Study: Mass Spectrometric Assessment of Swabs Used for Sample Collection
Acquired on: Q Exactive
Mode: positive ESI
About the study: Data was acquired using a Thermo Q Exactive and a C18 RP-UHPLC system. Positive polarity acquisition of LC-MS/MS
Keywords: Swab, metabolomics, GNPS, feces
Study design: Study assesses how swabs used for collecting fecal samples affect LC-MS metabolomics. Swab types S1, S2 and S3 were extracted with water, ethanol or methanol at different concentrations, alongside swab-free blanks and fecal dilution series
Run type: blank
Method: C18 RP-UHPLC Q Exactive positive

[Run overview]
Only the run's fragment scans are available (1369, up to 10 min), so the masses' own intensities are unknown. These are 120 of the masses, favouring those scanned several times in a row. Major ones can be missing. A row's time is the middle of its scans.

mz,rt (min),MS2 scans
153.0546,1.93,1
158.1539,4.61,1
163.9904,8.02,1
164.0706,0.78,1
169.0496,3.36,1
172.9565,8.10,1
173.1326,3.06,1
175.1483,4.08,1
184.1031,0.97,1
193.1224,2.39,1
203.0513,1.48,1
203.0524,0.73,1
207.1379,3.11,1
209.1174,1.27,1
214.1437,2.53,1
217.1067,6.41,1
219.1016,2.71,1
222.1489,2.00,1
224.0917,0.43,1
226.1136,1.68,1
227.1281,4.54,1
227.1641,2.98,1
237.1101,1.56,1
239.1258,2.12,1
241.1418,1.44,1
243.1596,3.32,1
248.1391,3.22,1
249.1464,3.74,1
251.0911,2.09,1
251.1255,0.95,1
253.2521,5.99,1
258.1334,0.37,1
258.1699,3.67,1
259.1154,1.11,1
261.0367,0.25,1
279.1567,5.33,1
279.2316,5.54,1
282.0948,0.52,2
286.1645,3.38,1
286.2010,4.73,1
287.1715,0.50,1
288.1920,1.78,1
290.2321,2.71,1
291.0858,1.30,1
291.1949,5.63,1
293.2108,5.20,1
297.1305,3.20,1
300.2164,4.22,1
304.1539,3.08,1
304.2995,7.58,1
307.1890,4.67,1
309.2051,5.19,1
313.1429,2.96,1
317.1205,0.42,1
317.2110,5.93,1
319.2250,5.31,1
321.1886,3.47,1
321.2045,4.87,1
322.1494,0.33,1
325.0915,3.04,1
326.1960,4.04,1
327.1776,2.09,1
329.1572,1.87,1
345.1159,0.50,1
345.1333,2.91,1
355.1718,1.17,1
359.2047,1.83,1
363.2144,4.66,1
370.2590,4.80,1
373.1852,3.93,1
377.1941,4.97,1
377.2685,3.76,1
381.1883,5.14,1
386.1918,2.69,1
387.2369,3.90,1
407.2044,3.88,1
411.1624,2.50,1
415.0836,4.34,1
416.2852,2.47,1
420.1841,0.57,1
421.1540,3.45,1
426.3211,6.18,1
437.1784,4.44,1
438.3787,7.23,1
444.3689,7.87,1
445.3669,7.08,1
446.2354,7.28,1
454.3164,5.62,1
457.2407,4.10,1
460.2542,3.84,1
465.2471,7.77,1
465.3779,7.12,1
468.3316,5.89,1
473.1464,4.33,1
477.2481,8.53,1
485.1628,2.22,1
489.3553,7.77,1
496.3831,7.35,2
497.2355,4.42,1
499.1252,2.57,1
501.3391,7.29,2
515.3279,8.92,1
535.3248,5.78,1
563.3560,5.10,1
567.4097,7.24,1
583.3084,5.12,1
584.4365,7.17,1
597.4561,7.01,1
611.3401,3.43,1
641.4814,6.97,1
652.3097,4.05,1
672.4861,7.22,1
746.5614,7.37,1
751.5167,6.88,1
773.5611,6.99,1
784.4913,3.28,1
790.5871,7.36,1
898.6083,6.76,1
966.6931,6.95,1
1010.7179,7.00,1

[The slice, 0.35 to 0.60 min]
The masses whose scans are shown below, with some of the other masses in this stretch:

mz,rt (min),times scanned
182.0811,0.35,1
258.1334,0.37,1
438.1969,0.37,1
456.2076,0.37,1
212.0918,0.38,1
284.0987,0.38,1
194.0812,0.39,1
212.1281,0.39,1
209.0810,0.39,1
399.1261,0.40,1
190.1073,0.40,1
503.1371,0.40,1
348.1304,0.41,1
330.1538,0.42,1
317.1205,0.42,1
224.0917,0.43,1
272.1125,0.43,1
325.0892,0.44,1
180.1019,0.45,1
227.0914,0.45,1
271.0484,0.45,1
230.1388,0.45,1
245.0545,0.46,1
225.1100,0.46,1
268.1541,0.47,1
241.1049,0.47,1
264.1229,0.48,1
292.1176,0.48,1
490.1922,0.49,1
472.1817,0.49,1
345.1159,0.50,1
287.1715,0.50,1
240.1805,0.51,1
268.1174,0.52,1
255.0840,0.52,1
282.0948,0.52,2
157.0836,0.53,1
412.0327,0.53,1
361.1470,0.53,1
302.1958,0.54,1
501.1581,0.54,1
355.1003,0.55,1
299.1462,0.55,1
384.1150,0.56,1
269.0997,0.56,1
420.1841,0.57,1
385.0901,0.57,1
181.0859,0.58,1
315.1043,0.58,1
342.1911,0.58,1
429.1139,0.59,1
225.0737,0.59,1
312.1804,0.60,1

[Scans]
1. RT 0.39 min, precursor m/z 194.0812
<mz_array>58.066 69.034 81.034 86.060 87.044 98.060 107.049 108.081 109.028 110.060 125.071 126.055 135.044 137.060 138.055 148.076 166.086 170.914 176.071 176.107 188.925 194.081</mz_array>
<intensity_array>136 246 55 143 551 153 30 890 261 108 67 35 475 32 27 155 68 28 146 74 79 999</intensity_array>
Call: Fragment formulas: 108.081 C7H10N+, 87.044 C4H7O2+. Composition C10H12NO3+; not identified further. (p = 1.00)

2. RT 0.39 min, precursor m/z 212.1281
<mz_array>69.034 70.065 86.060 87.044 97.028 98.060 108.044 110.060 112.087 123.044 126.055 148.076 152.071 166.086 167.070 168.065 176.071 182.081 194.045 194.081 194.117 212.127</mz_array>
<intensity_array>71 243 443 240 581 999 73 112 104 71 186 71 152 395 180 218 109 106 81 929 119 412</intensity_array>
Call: Peaks explained: 98.060 C5H8NO+, 97.028 C5H5O2+, 86.060 C4H8NO+. Composition C11H18NO3+; not identified further. (p = 0.97)

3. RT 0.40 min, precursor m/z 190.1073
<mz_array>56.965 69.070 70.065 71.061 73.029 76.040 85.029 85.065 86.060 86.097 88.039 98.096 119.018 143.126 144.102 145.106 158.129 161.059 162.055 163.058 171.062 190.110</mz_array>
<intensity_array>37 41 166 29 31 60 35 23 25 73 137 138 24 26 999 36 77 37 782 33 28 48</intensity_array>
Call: Peaks explained: 144.102 C7H14NO2+, 98.096 C6H12N+, 70.065 C4H8N+. Composition C8H16NO4+; not identified further. (p = 1.00) Likely class: Carboxylic acids and derivatives.

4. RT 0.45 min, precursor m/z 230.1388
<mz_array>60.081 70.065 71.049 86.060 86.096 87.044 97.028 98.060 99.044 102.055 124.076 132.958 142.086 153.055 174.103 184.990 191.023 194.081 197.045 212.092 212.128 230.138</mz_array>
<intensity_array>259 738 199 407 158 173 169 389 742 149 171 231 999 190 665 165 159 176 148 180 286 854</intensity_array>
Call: Fragment formulas: 142.086 C7H12NO2+, 99.044 C5H7O2+, 86.060 C4H8NO+, 70.065 C4H8N+. Composition C11H20NO4+; not identified further. (p = 0.99)

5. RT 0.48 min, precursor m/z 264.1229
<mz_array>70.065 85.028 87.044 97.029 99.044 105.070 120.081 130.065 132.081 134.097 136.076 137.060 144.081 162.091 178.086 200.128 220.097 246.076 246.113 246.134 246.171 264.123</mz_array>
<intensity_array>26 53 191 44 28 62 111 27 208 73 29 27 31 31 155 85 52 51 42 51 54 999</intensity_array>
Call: Fragment formulas: 178.086 C10H12NO2+, 132.081 C9H10N+, 87.044 C4H7O2+. Composition C14H18NO4+; not identified further. (p = 0.98)

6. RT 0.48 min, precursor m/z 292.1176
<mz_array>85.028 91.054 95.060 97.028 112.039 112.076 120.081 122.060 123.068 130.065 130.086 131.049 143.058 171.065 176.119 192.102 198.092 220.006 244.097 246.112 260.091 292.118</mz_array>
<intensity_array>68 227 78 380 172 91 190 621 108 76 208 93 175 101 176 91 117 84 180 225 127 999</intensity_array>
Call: Assigned ions: 246.112 C14H16NO3+, 122.060 C7H8NO+, 97.028 C5H5O2+, 91.054 C7H7+. Composition C15H18NO5+; not identified further. (p = 0.99)

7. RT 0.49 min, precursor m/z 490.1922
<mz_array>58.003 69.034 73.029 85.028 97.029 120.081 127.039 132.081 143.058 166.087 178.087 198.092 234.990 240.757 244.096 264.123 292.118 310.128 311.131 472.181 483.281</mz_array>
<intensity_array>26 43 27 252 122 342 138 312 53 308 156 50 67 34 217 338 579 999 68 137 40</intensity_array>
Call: Peaks explained: 310.128 C15H20NO6+, 292.118 C15H18NO5+. Composition C21H32NO12+; not identified further. (p = 1.00)

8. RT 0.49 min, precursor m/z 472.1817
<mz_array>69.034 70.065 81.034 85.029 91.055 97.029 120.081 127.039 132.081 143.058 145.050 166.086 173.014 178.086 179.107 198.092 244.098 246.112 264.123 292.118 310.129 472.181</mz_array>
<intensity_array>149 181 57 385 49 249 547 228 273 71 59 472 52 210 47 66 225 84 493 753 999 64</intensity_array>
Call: Fragment formulas: 310.129 C15H20NO6+, 292.118 C15H18NO5+, 264.123 C14H18NO4+, 120.081 C8H10N+. Composition C21H30NO11+; not identified further. (p = 0.99)

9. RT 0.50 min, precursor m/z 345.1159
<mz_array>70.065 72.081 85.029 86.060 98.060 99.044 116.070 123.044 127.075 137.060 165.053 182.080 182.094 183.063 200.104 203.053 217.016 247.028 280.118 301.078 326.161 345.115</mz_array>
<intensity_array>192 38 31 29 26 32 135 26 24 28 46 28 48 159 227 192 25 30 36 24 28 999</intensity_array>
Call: Neutral losses: C6H10O5 to 183.063, C6H12O6 to 165.053. Low-mass fragments fit 116.070 C5H10NO2+, 99.044 C5H7O2+, 85.029 C4H5O2+, 72.081 C4H10N+, 70.065 C4H8N+. Often a marker: 70.065 (proline immonium); isomers are possible.

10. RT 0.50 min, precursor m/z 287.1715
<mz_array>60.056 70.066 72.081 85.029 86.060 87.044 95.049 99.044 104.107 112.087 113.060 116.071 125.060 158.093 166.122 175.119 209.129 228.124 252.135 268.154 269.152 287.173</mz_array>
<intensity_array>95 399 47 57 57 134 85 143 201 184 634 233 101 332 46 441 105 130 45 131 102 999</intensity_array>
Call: Assigned product ions: 175.119 C6H15N4O2+, 113.060 C6H9O2+. Ion C12H23N4O4+, likely [M+H]+ of C12H22N4O4; structure open. (p = 0.93).
Chance of each structure for C12H22N4O4 [M+H]+:
CC(=O)CCCC(=O)NC(CCCNC(=N)N)C(=O)O (in silico) (0.13)
CCC(=O)CCC(=O)NC(CCCNC(=N)N)C(=O)O (in silico) (0.03)
something else (0.84)

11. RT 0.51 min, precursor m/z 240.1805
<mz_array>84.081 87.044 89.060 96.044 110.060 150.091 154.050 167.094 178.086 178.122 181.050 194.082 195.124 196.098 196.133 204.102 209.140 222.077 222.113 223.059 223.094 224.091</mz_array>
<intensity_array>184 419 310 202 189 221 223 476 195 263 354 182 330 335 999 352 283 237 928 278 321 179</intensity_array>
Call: Composition C10H26NO5+; not identified further. A better scan would help confirm this.

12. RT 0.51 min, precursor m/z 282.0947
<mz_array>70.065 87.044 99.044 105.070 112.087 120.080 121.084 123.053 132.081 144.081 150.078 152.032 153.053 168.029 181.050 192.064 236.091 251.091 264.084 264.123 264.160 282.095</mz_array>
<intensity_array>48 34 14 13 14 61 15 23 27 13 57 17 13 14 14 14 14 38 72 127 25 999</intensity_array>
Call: Neutral losses: H2O to 264.084, CH2O2 to 236.091, C5H7NO3 to 153.053. Low-mass fragments fit 150.078 C6H8N5+, 132.081 C9H10N+, 120.080 C8H10N+, 87.044 C4H7O2+, 70.065 C4H8N+. Often a marker: 120.080 (phenylalanine immonium), 70.065 (proline immonium); isomers are possible.

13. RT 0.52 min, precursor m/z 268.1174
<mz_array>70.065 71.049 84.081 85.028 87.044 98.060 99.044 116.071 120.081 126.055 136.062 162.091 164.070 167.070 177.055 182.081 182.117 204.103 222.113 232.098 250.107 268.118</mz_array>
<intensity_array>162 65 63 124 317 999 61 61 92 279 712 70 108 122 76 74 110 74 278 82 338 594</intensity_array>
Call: Peaks explained: 250.107 C13H16NO4+, 98.060 C5H8NO+, 87.044 C4H7O2+. Ion C13H18NO5+, likely [M+H]+ of C13H17NO5; structure open. (p = 0.94).
Chance of each structure for C13H17NO5 [M+H]+:
COc1cc(C(=O)CNCCCC(=O)O)ccc1O (in silico) (0.12)
something else (0.88)

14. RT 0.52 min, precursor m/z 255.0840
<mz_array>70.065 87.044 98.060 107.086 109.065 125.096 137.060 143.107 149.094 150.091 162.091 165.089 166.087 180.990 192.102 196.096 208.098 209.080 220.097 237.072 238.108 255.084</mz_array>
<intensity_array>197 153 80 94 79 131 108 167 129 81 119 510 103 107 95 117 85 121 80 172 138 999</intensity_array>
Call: Neutral losses: CH2O2 to 209.080. Low-mass fragments fit 150.091 C9H12NO+, 143.107 C8H15O2+, 125.096 C8H13O+, 87.044 C4H7O2+, 70.065 C4H8N+. Often a marker: 70.065 (proline immonium); isomers are possible.

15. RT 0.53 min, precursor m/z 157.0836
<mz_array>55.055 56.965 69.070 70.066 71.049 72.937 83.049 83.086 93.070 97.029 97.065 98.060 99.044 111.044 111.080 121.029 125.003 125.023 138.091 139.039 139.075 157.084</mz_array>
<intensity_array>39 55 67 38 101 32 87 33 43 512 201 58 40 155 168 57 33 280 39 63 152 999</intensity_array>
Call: Tentative composition C6H14NaO3+. A better scan would help confirm this.

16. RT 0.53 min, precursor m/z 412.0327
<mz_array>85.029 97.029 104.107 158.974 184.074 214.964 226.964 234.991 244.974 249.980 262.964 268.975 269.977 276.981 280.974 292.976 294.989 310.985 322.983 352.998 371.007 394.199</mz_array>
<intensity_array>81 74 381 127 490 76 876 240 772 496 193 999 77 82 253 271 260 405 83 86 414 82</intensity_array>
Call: Likely inorganic or metal-containing ion. (p = 0.80)

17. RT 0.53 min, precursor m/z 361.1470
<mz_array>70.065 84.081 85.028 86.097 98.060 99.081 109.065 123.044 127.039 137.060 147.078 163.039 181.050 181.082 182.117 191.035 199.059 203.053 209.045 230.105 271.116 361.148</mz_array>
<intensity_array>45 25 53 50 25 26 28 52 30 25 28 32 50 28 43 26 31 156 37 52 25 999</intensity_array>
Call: Low-mass fragments fit 127.039 C6H7O3+, 123.044 C7H7O2+, 86.097 C5H12N+, 85.028 C4H5O2+, 70.065 C4H8N+. Often a marker: 86.097 (leucine or isoleucine immonium), 70.065 (proline immonium); isomers are possible.

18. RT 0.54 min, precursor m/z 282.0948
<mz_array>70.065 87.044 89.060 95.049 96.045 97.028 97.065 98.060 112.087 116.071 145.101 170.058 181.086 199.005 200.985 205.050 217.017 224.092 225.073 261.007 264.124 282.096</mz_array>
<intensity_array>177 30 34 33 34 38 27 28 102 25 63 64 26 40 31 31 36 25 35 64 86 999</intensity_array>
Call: Low-mass fragments fit 112.087 C5H10N3+, 97.028 C5H5O2+, 96.045 C5H6NO+, 89.060 C4H9O2+, 70.065 C4H8N+. Often a marker: 89.060 (polyethylene glycol unit), 70.065 (proline immonium); isomers are possible.

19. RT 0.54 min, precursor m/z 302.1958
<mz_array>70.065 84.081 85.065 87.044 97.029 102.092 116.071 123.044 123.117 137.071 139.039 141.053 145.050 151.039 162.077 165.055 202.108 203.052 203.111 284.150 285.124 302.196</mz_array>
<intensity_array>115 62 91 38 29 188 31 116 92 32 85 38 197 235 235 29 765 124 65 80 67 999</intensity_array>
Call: Assigned product ions: 202.108 C9H16NO4+, 162.077 C6H12NO4+, 151.039 C8H7O3+. Tentative composition C15H28NO5+. (p = 0.56).
Chance of each structure for C15H27NO5 [M+H]+:
CC1(C)CC(O)CC(C)(C)N1CCOC(=O)CCC(=O)O (0.22)
CC1(C)CC(O)CC(C)(C)N1CCOC(=O)CCOC=O (0.08)
something else (0.70)

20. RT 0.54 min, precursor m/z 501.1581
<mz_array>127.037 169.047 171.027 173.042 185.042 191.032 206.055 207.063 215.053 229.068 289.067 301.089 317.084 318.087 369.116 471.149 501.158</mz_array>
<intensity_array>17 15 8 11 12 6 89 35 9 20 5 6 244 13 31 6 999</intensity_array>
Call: Assigned product ions: 317.084 C11H18NaO9+, 207.063 C9H12NaO4+. [M+Na]+ of C20H30O13; a weak lead is COc1cc(OC)c(OC2OC(COC3OCC(O)(CO)C3O)C(O)C(O)C2O)c(OC)c1 or something close to it. (p = 0.50)

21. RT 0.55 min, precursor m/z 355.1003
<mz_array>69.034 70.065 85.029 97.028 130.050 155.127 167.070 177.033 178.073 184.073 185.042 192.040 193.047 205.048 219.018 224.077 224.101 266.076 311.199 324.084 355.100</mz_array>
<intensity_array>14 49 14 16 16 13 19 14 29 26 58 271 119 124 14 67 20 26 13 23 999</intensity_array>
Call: Neutral losses: C6H10O5 to 193.047. Low-mass fragments fit 130.050 C5H8NO3+, 97.028 C5H5O2+, 85.029 C4H5O2+, 70.065 C4H8N+, 69.034 C4H5O+. Often a marker: 70.065 (proline immonium); isomers are possible.

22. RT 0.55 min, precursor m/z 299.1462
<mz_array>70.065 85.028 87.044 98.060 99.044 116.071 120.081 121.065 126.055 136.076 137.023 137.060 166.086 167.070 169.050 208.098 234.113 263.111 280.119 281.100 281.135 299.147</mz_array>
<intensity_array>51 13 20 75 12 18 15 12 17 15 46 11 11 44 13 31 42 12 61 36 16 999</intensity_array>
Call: Low-mass fragments fit 126.055 C6H8NO2+, 116.071 C5H10NO2+, 98.060 C5H8NO+, 87.044 C4H7O2+, 70.065 C4H8N+. Often a marker: 70.065 (proline immonium); isomers are possible.

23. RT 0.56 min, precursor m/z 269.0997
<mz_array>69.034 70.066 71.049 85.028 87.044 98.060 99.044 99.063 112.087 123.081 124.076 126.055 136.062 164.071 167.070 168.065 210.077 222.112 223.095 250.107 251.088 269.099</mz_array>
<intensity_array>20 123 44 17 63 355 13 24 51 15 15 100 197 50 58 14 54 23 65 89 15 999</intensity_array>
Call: Neutral losses: CH2O2 to 223.095. Low-mass fragments fit 136.062 C5H6N5+, 126.055 C6H8NO2+, 98.060 C5H8NO+, 87.044 C4H7O2+, 70.066 C4H8N+. Often a marker: 136.062 (protonated adenine), 70.066 (proline immonium); isomers are possible.

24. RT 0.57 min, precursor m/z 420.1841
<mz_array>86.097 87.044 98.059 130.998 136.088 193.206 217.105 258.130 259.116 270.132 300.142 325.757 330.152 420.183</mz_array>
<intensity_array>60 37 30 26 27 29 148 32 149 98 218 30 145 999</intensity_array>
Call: Candidate ion formulas, none certain: C16H31NNaO10+, score 0.38; C22H30NO5S+, score 0.28. Neutral losses: C8H13NO5 to 217.105. Low-mass fragments fit 87.044 C4H7O2+, 86.097 C5H12N+. Often a marker: 86.097 (leucine or isoleucine immonium); isomers are possible.

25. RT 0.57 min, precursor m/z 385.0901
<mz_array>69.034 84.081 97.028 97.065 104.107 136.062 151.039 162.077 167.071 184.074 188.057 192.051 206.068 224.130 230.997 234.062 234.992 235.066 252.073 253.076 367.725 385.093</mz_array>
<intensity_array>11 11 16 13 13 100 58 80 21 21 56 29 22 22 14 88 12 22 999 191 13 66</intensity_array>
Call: Low-mass fragments fit 162.077 C7H8N5+, 136.062 C5H6N5+.

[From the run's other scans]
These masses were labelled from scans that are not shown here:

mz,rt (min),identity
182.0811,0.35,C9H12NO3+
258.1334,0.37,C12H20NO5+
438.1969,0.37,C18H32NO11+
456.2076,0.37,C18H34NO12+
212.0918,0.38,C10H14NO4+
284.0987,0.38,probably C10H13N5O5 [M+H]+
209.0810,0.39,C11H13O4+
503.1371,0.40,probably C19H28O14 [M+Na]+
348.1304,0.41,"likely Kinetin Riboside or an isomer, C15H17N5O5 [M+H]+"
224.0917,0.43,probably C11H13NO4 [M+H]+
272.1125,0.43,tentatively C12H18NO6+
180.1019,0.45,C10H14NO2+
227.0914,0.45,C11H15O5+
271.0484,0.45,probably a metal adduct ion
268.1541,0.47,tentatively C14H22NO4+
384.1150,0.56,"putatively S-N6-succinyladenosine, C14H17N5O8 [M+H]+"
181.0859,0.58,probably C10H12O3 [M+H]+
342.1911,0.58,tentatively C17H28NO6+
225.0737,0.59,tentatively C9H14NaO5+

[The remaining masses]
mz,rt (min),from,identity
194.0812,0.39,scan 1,C10H12NO3+
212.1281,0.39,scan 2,C11H18NO3+
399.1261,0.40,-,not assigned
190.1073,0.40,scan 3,C8H16NO4+
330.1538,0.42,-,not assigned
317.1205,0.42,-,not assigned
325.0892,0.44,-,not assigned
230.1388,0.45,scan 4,C11H20NO4+
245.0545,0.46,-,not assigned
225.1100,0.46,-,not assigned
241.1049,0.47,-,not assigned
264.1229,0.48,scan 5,C14H18NO4+
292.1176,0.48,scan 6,C15H18NO5+
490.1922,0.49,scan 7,C21H32NO12+
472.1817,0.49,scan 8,C21H30NO11+
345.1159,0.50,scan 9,not assigned
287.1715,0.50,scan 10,probably C12H22N4O4 [M+H]+
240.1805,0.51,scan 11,probably C10H26NO5+
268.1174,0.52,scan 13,probably C13H17NO5 [M+H]+
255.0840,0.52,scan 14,not assigned
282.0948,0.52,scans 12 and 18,not assigned
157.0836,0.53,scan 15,tentatively C6H14NaO3+
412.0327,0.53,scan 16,probably an inorganic or metal-containing ion
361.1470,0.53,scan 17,not assigned
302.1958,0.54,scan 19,tentatively C15H28NO5+
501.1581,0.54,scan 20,"tentatively COc1cc(OC)c(OC2OC(COC3OCC(O)(CO)C3O)C(O)C(O)C2O)c(OC)c1 or an isomer, C20H30O13 [M+Na]+"
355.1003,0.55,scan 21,not assigned
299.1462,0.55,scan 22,not assigned
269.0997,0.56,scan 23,not assigned
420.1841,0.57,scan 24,not assigned
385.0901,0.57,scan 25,not assigned
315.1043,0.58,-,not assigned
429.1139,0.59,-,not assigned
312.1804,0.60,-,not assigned